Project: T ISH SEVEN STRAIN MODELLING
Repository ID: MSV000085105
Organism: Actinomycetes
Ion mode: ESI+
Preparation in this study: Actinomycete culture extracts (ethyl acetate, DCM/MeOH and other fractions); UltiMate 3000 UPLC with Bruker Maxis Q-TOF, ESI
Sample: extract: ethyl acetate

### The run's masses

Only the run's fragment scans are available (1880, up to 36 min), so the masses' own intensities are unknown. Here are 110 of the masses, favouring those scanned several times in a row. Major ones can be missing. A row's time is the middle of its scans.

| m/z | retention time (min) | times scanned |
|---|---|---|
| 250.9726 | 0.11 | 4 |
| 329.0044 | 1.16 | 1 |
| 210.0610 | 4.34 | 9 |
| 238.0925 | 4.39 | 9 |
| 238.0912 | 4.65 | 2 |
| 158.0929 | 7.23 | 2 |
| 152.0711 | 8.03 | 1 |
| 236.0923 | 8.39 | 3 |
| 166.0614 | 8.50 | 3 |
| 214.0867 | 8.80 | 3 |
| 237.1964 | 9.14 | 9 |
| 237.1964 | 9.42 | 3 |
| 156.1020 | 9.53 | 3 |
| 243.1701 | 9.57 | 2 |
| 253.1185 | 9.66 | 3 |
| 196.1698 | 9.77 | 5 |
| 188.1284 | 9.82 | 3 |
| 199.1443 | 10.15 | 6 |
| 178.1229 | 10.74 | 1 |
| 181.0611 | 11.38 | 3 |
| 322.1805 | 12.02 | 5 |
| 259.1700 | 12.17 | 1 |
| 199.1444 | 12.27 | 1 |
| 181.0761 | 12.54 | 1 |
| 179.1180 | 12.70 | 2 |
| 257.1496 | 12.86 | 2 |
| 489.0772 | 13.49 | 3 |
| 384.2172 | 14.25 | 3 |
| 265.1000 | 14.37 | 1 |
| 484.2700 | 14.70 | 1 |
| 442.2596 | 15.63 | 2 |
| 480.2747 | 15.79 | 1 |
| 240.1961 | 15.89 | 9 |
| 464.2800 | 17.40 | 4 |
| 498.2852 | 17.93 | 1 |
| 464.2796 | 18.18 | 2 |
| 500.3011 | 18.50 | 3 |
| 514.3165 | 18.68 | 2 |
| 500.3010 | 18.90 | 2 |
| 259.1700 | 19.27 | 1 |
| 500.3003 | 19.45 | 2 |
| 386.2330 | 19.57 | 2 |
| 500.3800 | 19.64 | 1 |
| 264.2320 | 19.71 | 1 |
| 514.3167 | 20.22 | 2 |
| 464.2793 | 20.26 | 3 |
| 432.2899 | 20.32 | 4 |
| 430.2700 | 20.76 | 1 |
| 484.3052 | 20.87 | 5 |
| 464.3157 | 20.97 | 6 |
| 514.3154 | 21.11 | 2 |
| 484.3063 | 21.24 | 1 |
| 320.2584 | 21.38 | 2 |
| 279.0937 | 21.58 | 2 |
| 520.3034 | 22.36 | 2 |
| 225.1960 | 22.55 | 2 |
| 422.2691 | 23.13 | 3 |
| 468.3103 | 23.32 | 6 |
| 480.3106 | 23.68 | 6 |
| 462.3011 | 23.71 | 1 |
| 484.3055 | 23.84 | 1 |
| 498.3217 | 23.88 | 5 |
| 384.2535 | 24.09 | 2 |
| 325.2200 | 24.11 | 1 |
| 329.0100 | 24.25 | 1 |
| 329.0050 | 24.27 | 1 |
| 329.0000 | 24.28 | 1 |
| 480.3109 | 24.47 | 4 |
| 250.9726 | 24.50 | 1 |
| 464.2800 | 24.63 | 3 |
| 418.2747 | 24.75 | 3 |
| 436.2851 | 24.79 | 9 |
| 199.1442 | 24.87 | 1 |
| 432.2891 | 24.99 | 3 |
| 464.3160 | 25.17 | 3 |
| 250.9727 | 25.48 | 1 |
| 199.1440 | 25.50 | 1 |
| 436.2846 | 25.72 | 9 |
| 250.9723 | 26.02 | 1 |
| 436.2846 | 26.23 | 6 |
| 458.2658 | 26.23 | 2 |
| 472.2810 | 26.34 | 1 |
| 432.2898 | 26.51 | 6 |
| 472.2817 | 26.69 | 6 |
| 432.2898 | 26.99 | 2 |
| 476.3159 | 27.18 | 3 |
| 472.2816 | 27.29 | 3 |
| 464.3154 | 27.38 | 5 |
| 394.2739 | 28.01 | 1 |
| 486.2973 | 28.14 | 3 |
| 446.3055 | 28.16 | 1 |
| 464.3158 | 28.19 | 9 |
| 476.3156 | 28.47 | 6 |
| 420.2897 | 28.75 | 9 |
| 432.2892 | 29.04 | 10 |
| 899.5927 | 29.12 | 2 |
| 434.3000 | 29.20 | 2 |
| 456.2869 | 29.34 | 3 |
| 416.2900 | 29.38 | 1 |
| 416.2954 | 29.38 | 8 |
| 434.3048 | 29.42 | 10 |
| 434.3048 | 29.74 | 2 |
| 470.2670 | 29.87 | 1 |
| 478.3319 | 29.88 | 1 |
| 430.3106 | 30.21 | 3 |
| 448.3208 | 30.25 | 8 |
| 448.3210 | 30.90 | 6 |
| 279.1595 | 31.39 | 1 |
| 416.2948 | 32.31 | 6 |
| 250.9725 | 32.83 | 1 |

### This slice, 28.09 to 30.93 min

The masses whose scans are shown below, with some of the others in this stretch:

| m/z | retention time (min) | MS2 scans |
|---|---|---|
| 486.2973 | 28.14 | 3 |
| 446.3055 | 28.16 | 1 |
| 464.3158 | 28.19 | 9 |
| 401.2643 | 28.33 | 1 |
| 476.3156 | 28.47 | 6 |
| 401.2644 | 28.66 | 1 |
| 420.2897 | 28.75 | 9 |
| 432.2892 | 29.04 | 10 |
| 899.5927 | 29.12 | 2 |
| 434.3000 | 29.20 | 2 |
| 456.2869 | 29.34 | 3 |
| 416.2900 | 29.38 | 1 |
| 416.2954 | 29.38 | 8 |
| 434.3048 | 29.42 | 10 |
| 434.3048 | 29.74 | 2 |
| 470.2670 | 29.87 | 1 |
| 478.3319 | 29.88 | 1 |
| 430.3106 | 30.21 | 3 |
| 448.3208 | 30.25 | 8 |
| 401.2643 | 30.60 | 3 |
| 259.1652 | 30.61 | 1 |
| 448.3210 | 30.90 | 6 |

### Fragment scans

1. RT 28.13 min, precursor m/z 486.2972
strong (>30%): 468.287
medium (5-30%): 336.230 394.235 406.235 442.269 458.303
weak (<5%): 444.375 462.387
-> Ion C30H41NNaO3+, likely [M+Na]+ of C30H41NO3; structure open. Another ion of the same compound would help confirm this.
Assigned peaks: 468.287 C30H39NNaO2+ (H2O lost) | 458.303 C29H41NNaO2+ (CO lost)

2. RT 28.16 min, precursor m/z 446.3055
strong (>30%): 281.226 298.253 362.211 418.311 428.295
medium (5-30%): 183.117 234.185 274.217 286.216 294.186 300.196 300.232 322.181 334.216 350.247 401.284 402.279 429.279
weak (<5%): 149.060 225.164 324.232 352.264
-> Tentative composition C30H40NO2+.
Assigned peaks: 429.279 C30H37O2+ (NH3 lost) | 428.295 C30H38NO+ (H2O lost) | 418.311 C29H40NO+ (CO lost) | 402.279 C28H36NO+ (C2H4O lost) | 401.284 C29H37O+ (CH3NO lost) | 362.211 C24H28NO2+ (C6H12 lost) | 352.264 C24H34NO+ (C6H6O lost) | 350.247 C24H32NO+ (C6H8O lost) | 334.216 C23H28NO+ (C7H12O lost) | 324.232 C22H30NO+ (C8H10O lost) | 322.181 C21H24NO2+ (C9H16 lost) | 300.232 C20H30NO+ (C10H10O lost) | 300.196 C19H26NO2+ (C11H14 lost) | 298.253 C21H32N+ (C9H8O2 lost) | 294.186 C20H24NO+ (C10H16O lost) | 286.216 C19H28NO+ (C11H12O lost) | 281.226 C21H29+ (C9H11NO2 lost) | 274.217 C18H28NO+ (C12H12O lost) | 234.185 C15H24NO+ | 225.164 C17H21+ | 183.117 C14H15+

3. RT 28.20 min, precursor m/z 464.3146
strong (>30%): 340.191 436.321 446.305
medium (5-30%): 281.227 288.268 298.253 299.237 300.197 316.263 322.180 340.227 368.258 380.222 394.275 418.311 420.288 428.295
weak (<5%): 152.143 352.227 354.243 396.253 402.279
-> Elutes with scan 1, and together they fit one molecule, C30H41NO3, as [M+Na]+ there and [M+H]+ here. So this ion is probably C30H42NO3+.
Assigned peaks: 446.305 C30H40NO2+ (H2O lost) | 436.321 C29H42NO2+ (CO lost) | 428.295 C30H38NO+ (2 H2O lost) | 420.288 C28H38NO2+ (C2H4O lost) | 418.311 C29H40NO+ (CH2O2 lost) | 402.279 C28H36NO+ (C2H6O2 lost) | 394.275 C26H36NO2+ (C4H6O lost) | 380.222 C24H30NO3+ (C6H12 lost) | 368.258 C24H34NO2+ (C6H8O lost) | 354.243 C23H32NO2+ (C7H10O lost) | 340.227 C22H30NO2+ (C8H12O lost) | 340.191 C21H26NO3+ (C9H16 lost) | 322.180 C21H24NO2+ (C9H18O lost) | 316.263 C21H34NO+ (C9H8O2 lost) | 300.197 C19H26NO2+ (C11H16O lost) | 299.237 C21H31O+ (C9H11NO2 lost) | 298.253 C21H32N+ (C9H10O3 lost) | 288.268 C20H34N+ (C10H8O3 lost) | 281.227 C21H29+ (C9H13NO3 lost) | 152.143 C10H18N+

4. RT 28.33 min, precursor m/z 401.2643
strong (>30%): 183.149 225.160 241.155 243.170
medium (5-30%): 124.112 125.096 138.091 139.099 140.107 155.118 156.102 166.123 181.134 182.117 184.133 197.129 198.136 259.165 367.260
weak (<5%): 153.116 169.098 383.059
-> Ion C20H37N2O6+, likely [M+H]+ of C20H36N2O6; structure open.
Assigned peaks: 259.165 C12H23N2O4+ (C8H14O2 lost) | 243.170 C12H23N2O3+ (C8H14O3 lost) | 241.155 C12H21N2O3+ (C8H16O3 lost) | 225.160 C12H21N2O2+ (C8H16O4 lost) | 197.129 C10H17N2O2+ | 184.133 C10H18NO2+ | 183.149 C10H19N2O+ | 182.117 C10H16NO2+ | 181.134 C10H17N2O+ | 166.123 C10H16NO+ | 156.102 C8H14NO2+ | 155.118 C8H15N2O+ | 140.107 C8H14NO+ | 138.091 C8H12NO+ | 125.096 C8H13O+ | 124.112 C8H14N+

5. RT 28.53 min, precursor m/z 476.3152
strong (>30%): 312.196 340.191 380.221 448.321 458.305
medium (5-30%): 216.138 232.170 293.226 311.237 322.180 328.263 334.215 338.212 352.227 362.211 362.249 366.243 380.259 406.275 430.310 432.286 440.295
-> Ion C31H42NO3+, likely [M+H]+ of C31H41NO3; structure open.
Assigned peaks: 458.305 C31H40NO2+ (H2O lost) | 448.321 C30H42NO2+ (CO lost) | 440.295 C31H38NO+ (2 H2O lost) | 432.286 C29H38NO2+ (C2H4O lost) | 430.310 C30H40NO+ (CH2O2 lost) | 406.275 C27H36NO2+ (C4H6O lost) | 380.259 C25H34NO2+ (C6H8O lost) | 380.221 C24H30NO3+ (C7H12 lost) | 366.243 C24H32NO2+ (C7H10O lost) | 362.249 C25H32NO+ (C6H10O2 lost) | 362.211 C24H28NO2+ (C7H14O lost) | 352.227 C23H30NO2+ (C8H12O lost) | 340.191 C21H26NO3+ (C10H16 lost) | 338.212 C22H28NO2+ (C9H14O lost) | 334.215 C23H28NO+ (C8H14O2 lost) | 328.263 C22H34NO+ (C9H8O2 lost) | 322.180 C21H24NO2+ (C10H18O lost) | 312.196 C20H26NO2+ (C11H16O lost) | 311.237 C22H31O+ (C9H11NO2 lost) | 293.226 C22H29+ (C9H13NO3 lost) | 232.170 C15H22NO+ | 216.138 C14H18NO+

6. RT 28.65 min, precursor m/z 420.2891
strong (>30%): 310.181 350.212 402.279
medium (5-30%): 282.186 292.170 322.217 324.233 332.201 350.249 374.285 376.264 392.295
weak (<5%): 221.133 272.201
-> Tentative composition C28H38NO2+.
Assigned peaks: 402.279 C28H36NO+ (H2O lost) | 392.295 C27H38NO+ (CO lost) | 376.264 C26H34NO+ (C2H4O lost) | 374.285 C27H36N+ (CH2O2 lost) | 350.249 C24H32NO+ (C4H6O lost) | 350.212 C23H28NO2+ (C5H10 lost) | 332.201 C23H26NO+ (C5H12O lost) | 324.233 C22H30NO+ (C6H8O lost) | 322.217 C22H28NO+ (C6H10O lost) | 310.181 C20H24NO2+ (C8H14 lost) | 292.170 C20H22NO+ (C8H16O lost) | 282.186 C19H24NO+ (C9H14O lost)

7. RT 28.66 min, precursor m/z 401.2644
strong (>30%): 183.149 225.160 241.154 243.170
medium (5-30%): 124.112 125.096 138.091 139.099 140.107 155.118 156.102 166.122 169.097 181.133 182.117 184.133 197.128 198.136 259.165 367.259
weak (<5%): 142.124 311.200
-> Ion C20H37N2O6+, likely [M+H]+ of C20H36N2O6; structure open.
Assigned peaks: 259.165 C12H23N2O4+ (C8H14O2 lost) | 243.170 C12H23N2O3+ (C8H14O3 lost) | 241.154 C12H21N2O3+ (C8H16O3 lost) | 225.160 C12H21N2O2+ (C8H16O4 lost) | 197.128 C10H17N2O2+ | 184.133 C10H18NO2+ | 183.149 C10H19N2O+ | 182.117 C10H16NO2+ | 181.133 C10H17N2O+ | 169.097 C8H13N2O2+ | 166.122 C10H16NO+ | 156.102 C8H14NO2+ | 155.118 C8H15N2O+ | 140.107 C8H14NO+ | 138.091 C8H12NO+ | 125.096 C8H13O+ | 124.112 C8H14N+

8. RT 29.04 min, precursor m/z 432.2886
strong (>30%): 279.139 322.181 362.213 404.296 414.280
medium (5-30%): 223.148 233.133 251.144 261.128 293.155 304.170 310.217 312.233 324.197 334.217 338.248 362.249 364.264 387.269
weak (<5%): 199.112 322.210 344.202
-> Ion C29H38NO2+, likely [M+H]+ of C29H37NO2; structure open.
Assigned peaks: 414.280 C29H36NO+ (H2O lost) | 404.296 C28H38NO+ (CO lost) | 387.269 C28H35O+ (CH3NO lost) | 364.264 C25H34NO+ (C4H4O lost) | 362.249 C25H32NO+ (C4H6O lost) | 362.213 C24H28NO2+ (C5H10 lost) | 344.202 C24H26NO+ (C5H12O lost) | 338.248 C23H32NO+ (C6H6O lost) | 334.217 C23H28NO+ (C6H10O lost) | 324.197 C21H26NO2+ (C8H12 lost) | 322.181 C21H24NO2+ (C8H14 lost) | 312.233 C21H30NO+ (C8H8O lost) | 310.217 C21H28NO+ (C8H10O lost) | 304.170 C21H22NO+ (C8H16O lost) | 293.155 C20H21O2+ (C9H17N lost) | 279.139 C19H19O2+ (C10H19N lost) | 261.128 C19H17O+ (C10H21NO lost) | 251.144 C18H19O+ (C11H19NO lost) | 233.133 C18H17+ (C11H21NO2 lost) | 223.148 C17H19+ | 199.112 C14H15O+

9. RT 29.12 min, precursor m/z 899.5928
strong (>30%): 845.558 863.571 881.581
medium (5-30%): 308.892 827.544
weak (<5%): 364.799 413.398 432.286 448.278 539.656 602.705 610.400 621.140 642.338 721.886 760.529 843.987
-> Mass differences fit H2O to 881.581, 2 H2O to 863.571, 3 H2O to 845.558.

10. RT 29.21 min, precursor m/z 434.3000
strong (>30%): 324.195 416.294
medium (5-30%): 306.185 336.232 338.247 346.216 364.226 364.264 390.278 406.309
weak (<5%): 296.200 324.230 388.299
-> Candidate ion formulas, none certain: C22H45NO5P+, score 0.18.

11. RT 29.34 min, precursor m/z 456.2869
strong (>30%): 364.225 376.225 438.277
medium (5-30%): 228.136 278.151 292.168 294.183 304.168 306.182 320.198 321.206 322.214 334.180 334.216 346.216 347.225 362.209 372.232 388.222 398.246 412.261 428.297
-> Ion C29H39NNaO2+, likely [M+Na]+ of C29H39NO2; structure open. Another ion of the same compound would help confirm this.
Assigned peaks: 438.277 C29H37NNaO+ (H2O lost) | 388.222 C24H31NNaO2+ (C5H8 lost) | 334.216 C23H28NO+ (C6H11NaO lost) | 306.182 C19H25NNaO+ (C10H14O lost)

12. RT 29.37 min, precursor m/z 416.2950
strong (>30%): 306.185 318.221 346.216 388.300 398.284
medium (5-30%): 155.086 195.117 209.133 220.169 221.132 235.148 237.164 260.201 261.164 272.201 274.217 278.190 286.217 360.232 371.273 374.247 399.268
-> Tentative composition C29H38NO+.
Assigned peaks: 399.268 C29H35O+ (NH3 lost) | 398.284 C29H36N+ (H2O lost) | 388.300 C28H38N+ (CO lost) | 374.247 C26H32NO+ (C3H6 lost) | 371.273 C28H35+ (CH3NO lost) | 360.232 C25H30NO+ (C4H8 lost) | 346.216 C24H28NO+ (C5H10 lost) | 318.221 C23H28N+ (C6H10O lost) | 306.185 C21H24NO+ (C8H14 lost) | 286.217 C19H28NO+ (C10H10 lost) | 278.190 C20H24N+ (C9H14O lost) | 274.217 C18H28NO+ (C11H10 lost) | 272.201 C18H26NO+ (C11H12 lost) | 261.164 C20H21+ (C9H17NO lost) | 260.201 C17H26NO+ (C12H12 lost) | 237.164 C18H21+ (C11H17NO lost) | 235.148 C18H19+ (C11H19NO lost) | 221.132 C17H17+ (C12H21NO lost) | 220.169 C14H22NO+ (C15H16 lost) | 209.133 C16H17+ | 195.117 C15H15+ | 155.086 C12H11+

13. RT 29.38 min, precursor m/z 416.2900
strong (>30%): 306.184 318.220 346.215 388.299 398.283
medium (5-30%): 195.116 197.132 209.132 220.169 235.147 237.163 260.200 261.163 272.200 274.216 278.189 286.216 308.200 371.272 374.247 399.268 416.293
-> Candidate ion formulas, none certain: C22H43NO4P+, score 0.16.

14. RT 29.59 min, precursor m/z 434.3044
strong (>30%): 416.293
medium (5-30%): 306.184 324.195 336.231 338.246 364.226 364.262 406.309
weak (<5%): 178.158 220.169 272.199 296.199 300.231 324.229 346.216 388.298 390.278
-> Ion C29H40NO2+, likely [M+H]+ of C29H39NO2; structure open.
Assigned peaks: 416.293 C29H38NO+ (H2O lost) | 406.309 C28H40NO+ (CO lost) | 390.278 C27H36NO+ (C2H4O lost) | 364.262 C25H34NO+ (C4H6O lost) | 364.226 C24H30NO2+ (C5H10 lost) | 346.216 C24H28NO+ (C5H12O lost) | 338.246 C23H32NO+ (C6H8O lost) | 336.231 C23H30NO+ (C6H10O lost) | 324.195 C21H26NO2+ (C8H14 lost) | 306.184 C21H24NO+ (C8H16O lost)

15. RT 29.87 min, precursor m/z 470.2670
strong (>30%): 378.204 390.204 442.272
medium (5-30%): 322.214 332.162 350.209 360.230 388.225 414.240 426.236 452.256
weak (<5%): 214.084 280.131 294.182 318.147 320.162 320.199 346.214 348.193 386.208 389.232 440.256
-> Composition C29H37NNaO3+; not identified further. Another ion of the same compound would help confirm this.
Assigned peaks: 452.256 C29H35NNaO2+ (H2O lost) | 442.272 C28H37NNaO2+ (CO lost) | 440.256 C28H35NNaO2+ (CH2O lost) | 426.236 C27H33NNaO2+ (C2H4O lost)

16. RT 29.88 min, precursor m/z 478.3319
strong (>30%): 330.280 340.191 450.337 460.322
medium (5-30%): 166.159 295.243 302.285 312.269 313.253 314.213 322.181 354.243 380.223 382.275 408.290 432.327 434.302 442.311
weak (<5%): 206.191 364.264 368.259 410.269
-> Mass differences fit H2O to 460.322, CO to 450.337, 2 H2O to 442.311, CH2O2 to 432.327. Candidate ion formulas, none certain: C31H44NO3+, score 0.88; C28H48NO3S+, score 0.12. Under C31H44NO3+: assigned ions: 460.322 C31H42NO2+, 450.337 C30H44NO2+, 442.311 C31H40NO+, 434.302 C29H40NO2+, 432.327 C30H42NO+, 408.290 C27H38NO2+, 382.275 C25H36NO2+, 380.223 C24H30NO3+, 368.259 C24H34NO2+, 364.264 C25H34NO+, 354.243 C23H32NO2+, 340.191 C21H26NO3+, 330.280 C22H36NO+, 322.181 C21H24NO2+, 314.213 C20H28NO2+, 313.253 C22H33O+, 312.269 C22H34N+, 302.285 C21H36N+, 295.243 C22H31+, 166.159 C11H20N+.

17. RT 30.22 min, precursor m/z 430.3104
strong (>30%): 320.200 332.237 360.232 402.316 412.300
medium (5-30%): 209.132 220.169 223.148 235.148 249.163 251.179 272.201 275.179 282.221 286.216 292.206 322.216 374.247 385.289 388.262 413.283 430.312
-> Tentative composition C30H40NO+. Another ion of the same compound would help confirm this.
Assigned peaks: 430.312 C30H40NO+ precursor | 413.283 C30H37O+ (NH3 lost) | 412.300 C30H38N+ (H2O lost) | 402.316 C29H40N+ (CO lost) | 388.262 C27H34NO+ (C3H6 lost) | 385.289 C29H37+ (CH3NO lost) | 374.247 C26H32NO+ (C4H8 lost) | 360.232 C25H30NO+ (C5H10 lost) | 332.237 C24H30N+ (C6H10O lost) | 322.216 C22H28NO+ (C8H12 lost) | 320.200 C22H26NO+ (C8H14 lost) | 292.206 C21H26N+ (C9H14O lost) | 286.216 C19H28NO+ (C11H12 lost) | 282.221 C20H28N+ (C10H12O lost) | 275.179 C21H23+ (C9H17NO lost) | 272.201 C18H26NO+ (C12H14 lost) | 251.179 C19H23+ (C11H17NO lost) | 249.163 C19H21+ (C11H19NO lost) | 235.148 C18H19+ (C12H21NO lost) | 223.148 C17H19+ | 220.169 C14H22NO+ | 209.132 C16H17+

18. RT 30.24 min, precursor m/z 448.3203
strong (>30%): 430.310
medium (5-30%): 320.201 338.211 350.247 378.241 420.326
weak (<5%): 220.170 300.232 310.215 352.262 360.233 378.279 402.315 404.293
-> Tentative composition C30H42NO2+.
Assigned peaks: 430.310 C30H40NO+ (H2O lost) | 420.326 C29H42NO+ (CO lost) | 404.293 C28H38NO+ (C2H4O lost) | 402.315 C29H40N+ (CH2O2 lost) | 378.241 C25H32NO2+ (C5H10 lost) | 350.247 C24H32NO+ (C6H10O lost) | 338.211 C22H28NO2+ (C8H14 lost) | 320.201 C22H26NO+ (C8H16O lost) | 310.215 C21H28NO+ (C9H14O lost)

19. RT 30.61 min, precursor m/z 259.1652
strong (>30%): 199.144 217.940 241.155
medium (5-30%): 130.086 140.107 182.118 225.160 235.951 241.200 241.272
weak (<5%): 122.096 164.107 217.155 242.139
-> Ion C12H23N2O4+, likely [M+H]+ of C12H22N2O4; structure open.
Assigned peaks: 241.155 C12H21N2O3+ (H2O lost) | 199.144 C10H19N2O2+ (C2H4O2 lost) | 182.118 C10H16NO2+ (C2H7NO2 lost) | 164.107 C10H14NO+ | 140.107 C8H14NO+ (C4H9NO3 lost) | 130.086 C6H12NO2+ (C6H11NO2 lost)

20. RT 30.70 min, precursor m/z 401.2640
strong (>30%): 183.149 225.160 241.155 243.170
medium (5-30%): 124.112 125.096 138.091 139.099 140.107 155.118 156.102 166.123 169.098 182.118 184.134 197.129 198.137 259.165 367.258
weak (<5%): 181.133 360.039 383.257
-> Ion C20H37N2O6+, likely [M+H]+ of C20H36N2O6; structure open.
Assigned peaks: 259.165 C12H23N2O4+ (C8H14O2 lost) | 243.170 C12H23N2O3+ (C8H14O3 lost) | 241.155 C12H21N2O3+ (C8H16O3 lost) | 225.160 C12H21N2O2+ (C8H16O4 lost) | 197.129 C10H17N2O2+ | 184.134 C10H18NO2+ | 183.149 C10H19N2O+ | 182.118 C10H16NO2+ | 181.133 C10H17N2O+ | 169.098 C8H13N2O2+ | 166.123 C10H16NO+ | 156.102 C8H14NO2+ | 155.118 C8H15N2O+ | 140.107 C8H14NO+ | 138.091 C8H12NO+ | 125.096 C8H13O+ | 124.112 C8H14N+

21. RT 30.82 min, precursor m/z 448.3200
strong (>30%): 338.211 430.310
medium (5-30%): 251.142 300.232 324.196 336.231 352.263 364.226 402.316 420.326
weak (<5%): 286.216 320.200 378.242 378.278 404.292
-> Tentative composition C30H42NO2+.
Assigned peaks: 430.310 C30H40NO+ (H2O lost) | 420.326 C29H42NO+ (CO lost) | 402.316 C29H40N+ (CH2O2 lost) | 364.226 C24H30NO2+ (C6H12 lost) | 352.263 C24H34NO+ (C6H8O lost) | 338.211 C22H28NO2+ (C8H14 lost) | 336.231 C23H30NO+ (C7H12O lost) | 324.196 C21H26NO2+ (C9H16 lost) | 320.200 C22H26NO+ (C8H16O lost) | 300.232 C20H30NO+ (C10H12O lost) | 251.142 C18H19O+ (C12H23NO lost)

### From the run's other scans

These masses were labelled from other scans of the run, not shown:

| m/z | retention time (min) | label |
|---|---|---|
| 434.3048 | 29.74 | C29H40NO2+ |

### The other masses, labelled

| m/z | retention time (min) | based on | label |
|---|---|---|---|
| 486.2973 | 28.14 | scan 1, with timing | probably [M+Na]+ of the molecule that gives 464.3158 (C30H41NO3) |
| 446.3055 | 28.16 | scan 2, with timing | probably [M+H-H2O]+ of the molecule that gives 464.3158 (C30H41NO3) |
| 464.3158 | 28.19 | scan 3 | probably C30H41NO3 [M+H]+ |
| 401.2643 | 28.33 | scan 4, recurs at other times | probably C20H36N2O6 [M+H]+ (perhaps background, or a peak's tail) |
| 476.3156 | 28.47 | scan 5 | probably C31H41NO3 [M+H]+ |
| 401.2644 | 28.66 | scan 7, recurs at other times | probably C20H36N2O6 [M+H]+ (perhaps background, or a peak's tail) |
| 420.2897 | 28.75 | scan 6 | tentatively C28H38NO2+ |
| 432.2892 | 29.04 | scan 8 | probably C29H37NO2 [M+H]+ |
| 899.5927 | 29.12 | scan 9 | unknown |
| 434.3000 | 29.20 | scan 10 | unknown |
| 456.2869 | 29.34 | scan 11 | probably C29H39NO2 [M+Na]+ |
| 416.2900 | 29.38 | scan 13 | unknown |
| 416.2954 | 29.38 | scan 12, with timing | probably [M+H-H2O]+ of the molecule that gives 434.3048 (C29H39NO2) |
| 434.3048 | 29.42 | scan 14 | probably C29H39NO2 [M+H]+ |
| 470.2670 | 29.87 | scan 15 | probably C29H37NNaO3+ |
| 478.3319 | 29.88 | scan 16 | unknown |
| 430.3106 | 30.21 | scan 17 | tentatively C30H40NO+ |
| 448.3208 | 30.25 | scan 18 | tentatively C30H42NO2+ |
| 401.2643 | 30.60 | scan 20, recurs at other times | probably C20H36N2O6 [M+H]+ (perhaps background, or a peak's tail) |
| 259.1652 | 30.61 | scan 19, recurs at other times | probably C12H22N2O4 [M+H]+ (perhaps background, or a peak's tail) |
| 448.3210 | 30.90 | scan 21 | tentatively C30H42NO2+ |

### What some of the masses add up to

- At 28.19 min, 3 masses probably come from one molecule, C30H41NO3: 464.3158 [M+H]+, 486.2973 [M+Na]+ and 446.3055 [M+H-H2O]+.
- At 29.42 min, 2 masses probably come from one molecule, C29H39NO2: 434.3048 [M+H]+ and 416.2954 [M+H-H2O]+.